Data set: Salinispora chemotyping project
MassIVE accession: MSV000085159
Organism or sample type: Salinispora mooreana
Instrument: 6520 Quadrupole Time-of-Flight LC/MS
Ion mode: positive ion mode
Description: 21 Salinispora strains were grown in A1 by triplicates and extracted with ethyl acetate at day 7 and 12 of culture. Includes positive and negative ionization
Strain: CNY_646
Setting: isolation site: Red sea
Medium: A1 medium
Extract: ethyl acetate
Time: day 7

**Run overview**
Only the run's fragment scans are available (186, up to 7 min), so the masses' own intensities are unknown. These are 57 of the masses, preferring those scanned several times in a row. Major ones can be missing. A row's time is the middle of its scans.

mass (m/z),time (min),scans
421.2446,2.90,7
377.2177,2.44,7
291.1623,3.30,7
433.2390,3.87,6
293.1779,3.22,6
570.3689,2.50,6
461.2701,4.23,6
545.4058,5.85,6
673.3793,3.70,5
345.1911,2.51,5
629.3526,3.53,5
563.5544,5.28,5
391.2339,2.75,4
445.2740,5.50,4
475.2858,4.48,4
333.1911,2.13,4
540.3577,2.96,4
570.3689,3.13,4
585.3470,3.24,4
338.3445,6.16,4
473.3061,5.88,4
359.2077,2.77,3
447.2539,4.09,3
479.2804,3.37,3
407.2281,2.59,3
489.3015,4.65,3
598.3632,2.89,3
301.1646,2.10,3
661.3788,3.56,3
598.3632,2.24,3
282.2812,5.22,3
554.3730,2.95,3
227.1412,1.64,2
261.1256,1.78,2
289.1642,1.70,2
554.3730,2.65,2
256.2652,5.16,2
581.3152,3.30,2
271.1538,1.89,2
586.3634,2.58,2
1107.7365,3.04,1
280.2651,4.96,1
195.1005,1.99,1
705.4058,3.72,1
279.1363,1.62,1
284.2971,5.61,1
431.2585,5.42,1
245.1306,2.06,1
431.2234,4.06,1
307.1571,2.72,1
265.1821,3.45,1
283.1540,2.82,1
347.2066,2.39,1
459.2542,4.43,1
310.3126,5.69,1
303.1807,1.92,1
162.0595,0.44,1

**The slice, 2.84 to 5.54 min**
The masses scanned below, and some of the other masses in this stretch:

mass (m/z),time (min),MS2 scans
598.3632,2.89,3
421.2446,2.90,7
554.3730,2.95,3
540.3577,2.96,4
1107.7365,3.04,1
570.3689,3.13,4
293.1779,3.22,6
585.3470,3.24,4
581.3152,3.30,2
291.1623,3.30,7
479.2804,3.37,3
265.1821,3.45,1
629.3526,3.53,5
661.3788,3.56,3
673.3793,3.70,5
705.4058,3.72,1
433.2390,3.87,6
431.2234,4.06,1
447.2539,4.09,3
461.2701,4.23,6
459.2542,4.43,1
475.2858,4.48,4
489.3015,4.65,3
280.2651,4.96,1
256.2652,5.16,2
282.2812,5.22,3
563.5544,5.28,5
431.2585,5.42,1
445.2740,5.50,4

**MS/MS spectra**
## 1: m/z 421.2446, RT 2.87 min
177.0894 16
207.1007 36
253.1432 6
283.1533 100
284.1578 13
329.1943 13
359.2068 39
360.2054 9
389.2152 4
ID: [M+H]+ of C16H32N6O7, probably COCOCN(COC)c1nc(N(COC)COC)nc(N(COC)COC)n1. Estimated probability 0.72. Likely class: Organonitrogen compounds.
Peak formulas, by exact mass: m/z 389.2152 C15H29N6O6+ (loss of CH4O); m/z 207.1007 C12H15O3+
Possible structures for C16H32N6O7 [M+H]+ (probability): COCOCN(COC)c1nc(N(COC)COC)nc(N(COC)COC)n1, p=0.72; something else, p=0.28

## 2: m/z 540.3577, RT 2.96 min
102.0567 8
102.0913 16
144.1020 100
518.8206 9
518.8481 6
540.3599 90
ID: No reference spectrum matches. Formula candidates: C26H54NO8S+ 0.09.

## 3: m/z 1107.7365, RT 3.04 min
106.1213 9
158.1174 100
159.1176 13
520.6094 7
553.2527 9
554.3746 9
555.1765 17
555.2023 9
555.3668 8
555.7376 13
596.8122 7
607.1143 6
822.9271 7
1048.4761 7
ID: Likely formula C30H51NO8 ([2M+H]+, ion C60H103N2O16+). This ion alone may not settle the call. Estimated probability 0.83.
Peak formulas, by exact mass: m/z 159.1176 C12H15+; m/z 158.1174 C8H16NO2+

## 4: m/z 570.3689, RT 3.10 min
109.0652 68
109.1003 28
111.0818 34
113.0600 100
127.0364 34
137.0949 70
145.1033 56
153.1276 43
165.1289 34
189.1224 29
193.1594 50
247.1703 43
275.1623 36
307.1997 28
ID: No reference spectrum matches. No formula scored well. By mass alone: 153.1276 C10H17O+, 109.0652 C7H9O+.

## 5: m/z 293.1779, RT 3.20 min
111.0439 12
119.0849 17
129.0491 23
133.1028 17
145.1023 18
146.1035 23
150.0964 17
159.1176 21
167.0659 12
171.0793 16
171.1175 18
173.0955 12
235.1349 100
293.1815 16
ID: Ion formula probably C17H25O4+. This scan alone may not settle the call.

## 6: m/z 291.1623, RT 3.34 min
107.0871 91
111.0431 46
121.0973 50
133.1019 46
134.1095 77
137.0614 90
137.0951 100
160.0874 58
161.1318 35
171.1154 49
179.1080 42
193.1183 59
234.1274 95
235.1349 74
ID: The ion is C17H23O4+. This scan alone may not settle the call.

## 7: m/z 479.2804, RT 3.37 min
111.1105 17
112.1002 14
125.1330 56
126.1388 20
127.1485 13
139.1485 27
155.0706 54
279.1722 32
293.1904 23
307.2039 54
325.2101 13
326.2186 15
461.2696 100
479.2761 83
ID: Ion formula probably C30H39O5+. Estimated probability 0.68.
Peak formulas, by exact mass: m/z 479.2761 C30H39O5+ precursor; m/z 461.2696 C30H37O4+ (loss of H2O); m/z 307.2039 C22H27O+; m/z 293.1904 C21H25O+; m/z 279.1722 C20H23O+; m/z 155.0706 C8H11O3+; m/z 139.1485 C10H19+; m/z 127.1485 C9H19+; m/z 125.1330 C9H17+
Possible structures for C30H40O6 [M+H-H2O]+ (probability): Absinthin, CC1=CC2C3C4C(=C(C)C3C13C1OC(=O)C(C)C1CCC(C)(O)C23)C1OC(=O)C(C)C1CCC4(C)O, p=0.10; something else, p=0.90

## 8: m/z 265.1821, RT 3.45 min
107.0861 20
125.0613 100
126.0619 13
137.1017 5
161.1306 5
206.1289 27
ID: Ion formula probably C16H25O3+. This scan alone may not settle the call. Some main peaks are unassigned, so the spectrum may be mixed.

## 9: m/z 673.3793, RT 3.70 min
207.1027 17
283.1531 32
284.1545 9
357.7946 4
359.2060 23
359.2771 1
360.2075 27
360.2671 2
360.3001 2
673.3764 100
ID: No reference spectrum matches. Formula candidates: C34H57O13+ 0.14.

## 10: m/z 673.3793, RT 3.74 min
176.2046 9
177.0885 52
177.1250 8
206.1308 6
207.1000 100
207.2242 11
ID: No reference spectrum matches. Formula candidates: C32H58NaO13+ 0.23.

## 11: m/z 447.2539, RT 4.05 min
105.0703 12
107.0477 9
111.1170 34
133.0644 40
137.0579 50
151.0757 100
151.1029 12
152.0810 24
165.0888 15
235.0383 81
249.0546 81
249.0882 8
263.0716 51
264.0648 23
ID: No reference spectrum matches. No formula scored well. By mass alone: 111.1170 C8H15+, 105.0703 C8H9+.

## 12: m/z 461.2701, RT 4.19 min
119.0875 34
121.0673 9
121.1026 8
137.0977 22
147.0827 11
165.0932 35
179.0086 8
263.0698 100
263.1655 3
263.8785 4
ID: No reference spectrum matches. Formula candidates: C22H41N2O6S+ 0.09.

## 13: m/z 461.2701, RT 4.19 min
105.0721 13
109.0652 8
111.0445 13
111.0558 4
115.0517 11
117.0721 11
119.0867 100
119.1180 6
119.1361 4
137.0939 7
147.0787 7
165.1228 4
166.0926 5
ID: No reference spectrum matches. No formula scored well. By mass alone: 119.1180 C5H15N2O+, 111.0445 C6H7O2+, 109.0652 C7H9O+.

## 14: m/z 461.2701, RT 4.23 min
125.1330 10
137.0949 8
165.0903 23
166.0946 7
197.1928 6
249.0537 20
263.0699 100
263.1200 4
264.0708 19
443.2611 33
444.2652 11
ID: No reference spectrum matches. No formula scored well. By mass alone: 125.1330 C9H17+.

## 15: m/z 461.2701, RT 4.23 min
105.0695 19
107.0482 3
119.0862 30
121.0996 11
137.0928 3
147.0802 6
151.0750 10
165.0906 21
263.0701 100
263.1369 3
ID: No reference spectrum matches. No formula scored well. By mass alone: 119.0862 C9H11+, 105.0695 C8H9+.

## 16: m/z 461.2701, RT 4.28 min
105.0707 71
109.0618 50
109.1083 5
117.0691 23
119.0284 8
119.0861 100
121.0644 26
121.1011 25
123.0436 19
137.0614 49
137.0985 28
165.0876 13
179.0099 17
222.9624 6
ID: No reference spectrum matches. No formula scored well. By mass alone: 121.1011 C9H13+, 119.0861 C9H11+, 117.0691 C9H9+, 105.0707 C8H9+.

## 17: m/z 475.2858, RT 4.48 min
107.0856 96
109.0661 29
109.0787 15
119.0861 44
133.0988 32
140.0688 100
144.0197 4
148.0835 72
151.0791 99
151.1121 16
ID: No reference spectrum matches. No formula scored well. By mass alone: 151.1121 C10H15O+, 119.0861 C9H11+, 107.0856 C8H11+.

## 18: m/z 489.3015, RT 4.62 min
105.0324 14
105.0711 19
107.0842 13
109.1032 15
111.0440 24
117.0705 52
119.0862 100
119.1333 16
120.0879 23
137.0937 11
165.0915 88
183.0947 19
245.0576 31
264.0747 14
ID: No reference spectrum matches. No formula scored well. By mass alone: 119.0862 C9H11+, 117.0705 C9H9+.

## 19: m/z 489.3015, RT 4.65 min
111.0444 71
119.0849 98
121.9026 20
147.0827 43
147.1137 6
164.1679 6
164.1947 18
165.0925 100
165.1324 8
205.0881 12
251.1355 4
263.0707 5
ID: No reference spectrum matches. No formula scored well. By mass alone: 119.0849 C9H11+, 111.0444 C6H7O2+.

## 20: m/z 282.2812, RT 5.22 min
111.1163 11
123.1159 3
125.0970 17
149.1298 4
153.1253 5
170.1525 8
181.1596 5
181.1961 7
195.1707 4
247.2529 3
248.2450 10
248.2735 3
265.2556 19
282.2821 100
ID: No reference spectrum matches. No formula scored well. By mass alone: 125.0970 C8H13O+.

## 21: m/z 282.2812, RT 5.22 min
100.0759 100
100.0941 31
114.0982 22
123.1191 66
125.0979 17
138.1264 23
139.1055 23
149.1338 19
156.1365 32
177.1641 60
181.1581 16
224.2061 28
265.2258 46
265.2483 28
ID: Ion formula probably C18H36NO+. Some main peaks are unassigned, so the spectrum may be mixed.

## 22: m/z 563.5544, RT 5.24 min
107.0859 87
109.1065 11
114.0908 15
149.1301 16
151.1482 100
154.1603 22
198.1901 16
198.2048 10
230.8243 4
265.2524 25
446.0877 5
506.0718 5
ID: Ion formula probably C36H71N2O2+. This ion alone may not settle the call. Estimated probability 0.71.
Peak formulas, by exact mass: m/z 265.2524 C18H33O+; m/z 151.1482 C11H19+; m/z 114.0908 C6H12NO+; m/z 107.0859 C8H11+

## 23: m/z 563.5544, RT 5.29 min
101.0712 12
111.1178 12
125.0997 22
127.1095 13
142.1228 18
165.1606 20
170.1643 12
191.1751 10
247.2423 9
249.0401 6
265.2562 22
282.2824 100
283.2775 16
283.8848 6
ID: The ion is C36H71N2O2+. This scan alone may not settle the call. Some main peaks are unassigned, so the spectrum may be mixed.

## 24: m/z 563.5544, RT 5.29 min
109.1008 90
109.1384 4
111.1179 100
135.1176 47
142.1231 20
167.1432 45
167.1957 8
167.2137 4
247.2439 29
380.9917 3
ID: Likely formula C18H35NO ([2M+H]+, ion C36H71N2O2+). This ion alone may not settle the call. Estimated probability 0.74.
Peak formulas, by exact mass: m/z 167.1432 C11H19O+; m/z 142.1231 C8H16NO+; m/z 135.1176 C10H15+; m/z 109.1008 C8H13+

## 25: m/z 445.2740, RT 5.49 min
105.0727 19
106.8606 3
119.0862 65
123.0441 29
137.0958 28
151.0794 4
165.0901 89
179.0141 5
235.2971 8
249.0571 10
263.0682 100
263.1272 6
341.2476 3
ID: [M+H]+ of C23H41O6P; a weak lead is Salinipostin E, CCCCCCCCCCCCCOP1(=O)OCC2COC(=O)C2=C(CC(C)C)O1 or something close to it. Estimated probability 0.51.
Peak formulas, by exact mass: m/z 263.0682 C10H16O6P+; m/z 165.0901 C10H13O2+; m/z 137.0958 C9H13O+; m/z 123.0441 C7H7O2+; m/z 119.0862 C9H11+
Possible structures for C23H41O6P [M+H]+ (probability): Salinipostin C, CCCCCCCCCCCCCOP1(=O)OCC2COC(=O)C2=C(CCCC)O1, p=0.24; Salinipostin E, CCCCCCCCCCCCCOP1(=O)OCC2COC(=O)C2=C(CC(C)C)O1, p=0.24; something else, p=0.52

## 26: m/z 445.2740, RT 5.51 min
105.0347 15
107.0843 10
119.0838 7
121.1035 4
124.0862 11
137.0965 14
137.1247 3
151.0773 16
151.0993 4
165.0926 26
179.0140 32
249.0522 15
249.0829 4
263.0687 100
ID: [M+H]+ of C23H41O6P; a weak lead is Salinipostin E, CCCCCCCCCCCCCOP1(=O)OCC2COC(=O)C2=C(CC(C)C)O1 or something close to it. Estimated probability 0.50. Likely class: Lactones.
Peak formulas, by exact mass: m/z 263.0687 C10H16O6P+; m/z 249.0522 C9H14O6P+; m/z 137.0965 C9H13O+; m/z 107.0843 C8H11+

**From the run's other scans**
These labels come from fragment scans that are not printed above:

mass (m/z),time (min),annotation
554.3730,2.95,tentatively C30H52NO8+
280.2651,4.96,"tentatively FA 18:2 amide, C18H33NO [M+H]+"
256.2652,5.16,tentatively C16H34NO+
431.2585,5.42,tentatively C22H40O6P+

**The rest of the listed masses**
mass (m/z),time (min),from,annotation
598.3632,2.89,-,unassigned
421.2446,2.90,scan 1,"likely COCOCN(COC)c1nc(N(COC)COC)nc(N(COC)COC)n1, C16H32N6O7 [M+H]+, usually a lab contaminant"
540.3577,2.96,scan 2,unassigned
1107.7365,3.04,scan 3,probably C30H51NO8 [2M+H]+
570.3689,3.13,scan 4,unassigned
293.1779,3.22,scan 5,tentatively C17H25O4+
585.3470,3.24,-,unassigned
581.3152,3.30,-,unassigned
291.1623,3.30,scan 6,probably C17H23O4+
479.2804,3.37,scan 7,tentatively C30H39O5+
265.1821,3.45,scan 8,tentatively C16H25O3+ (the spectrum may be mixed)
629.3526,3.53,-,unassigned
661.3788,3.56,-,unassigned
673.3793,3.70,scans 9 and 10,unassigned
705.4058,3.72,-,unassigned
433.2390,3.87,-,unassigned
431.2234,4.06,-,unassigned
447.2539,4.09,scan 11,unassigned
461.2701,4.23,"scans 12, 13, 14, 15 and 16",unassigned
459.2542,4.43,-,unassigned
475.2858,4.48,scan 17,unassigned
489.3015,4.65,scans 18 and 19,unassigned
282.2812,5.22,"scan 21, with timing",probably [M+H]+ of the molecule that gives 563.5544 (C18H35NO)
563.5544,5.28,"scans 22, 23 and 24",probably C18H35NO [2M+H]+
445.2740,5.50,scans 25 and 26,"tentatively Salinipostin E or an isomer, C23H41O6P [M+H]+"

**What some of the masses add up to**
- At 5.28 min, 2 masses probably come from one molecule, C18H35NO: 563.5544 [2M+H]+ and 282.2812 [M+H]+.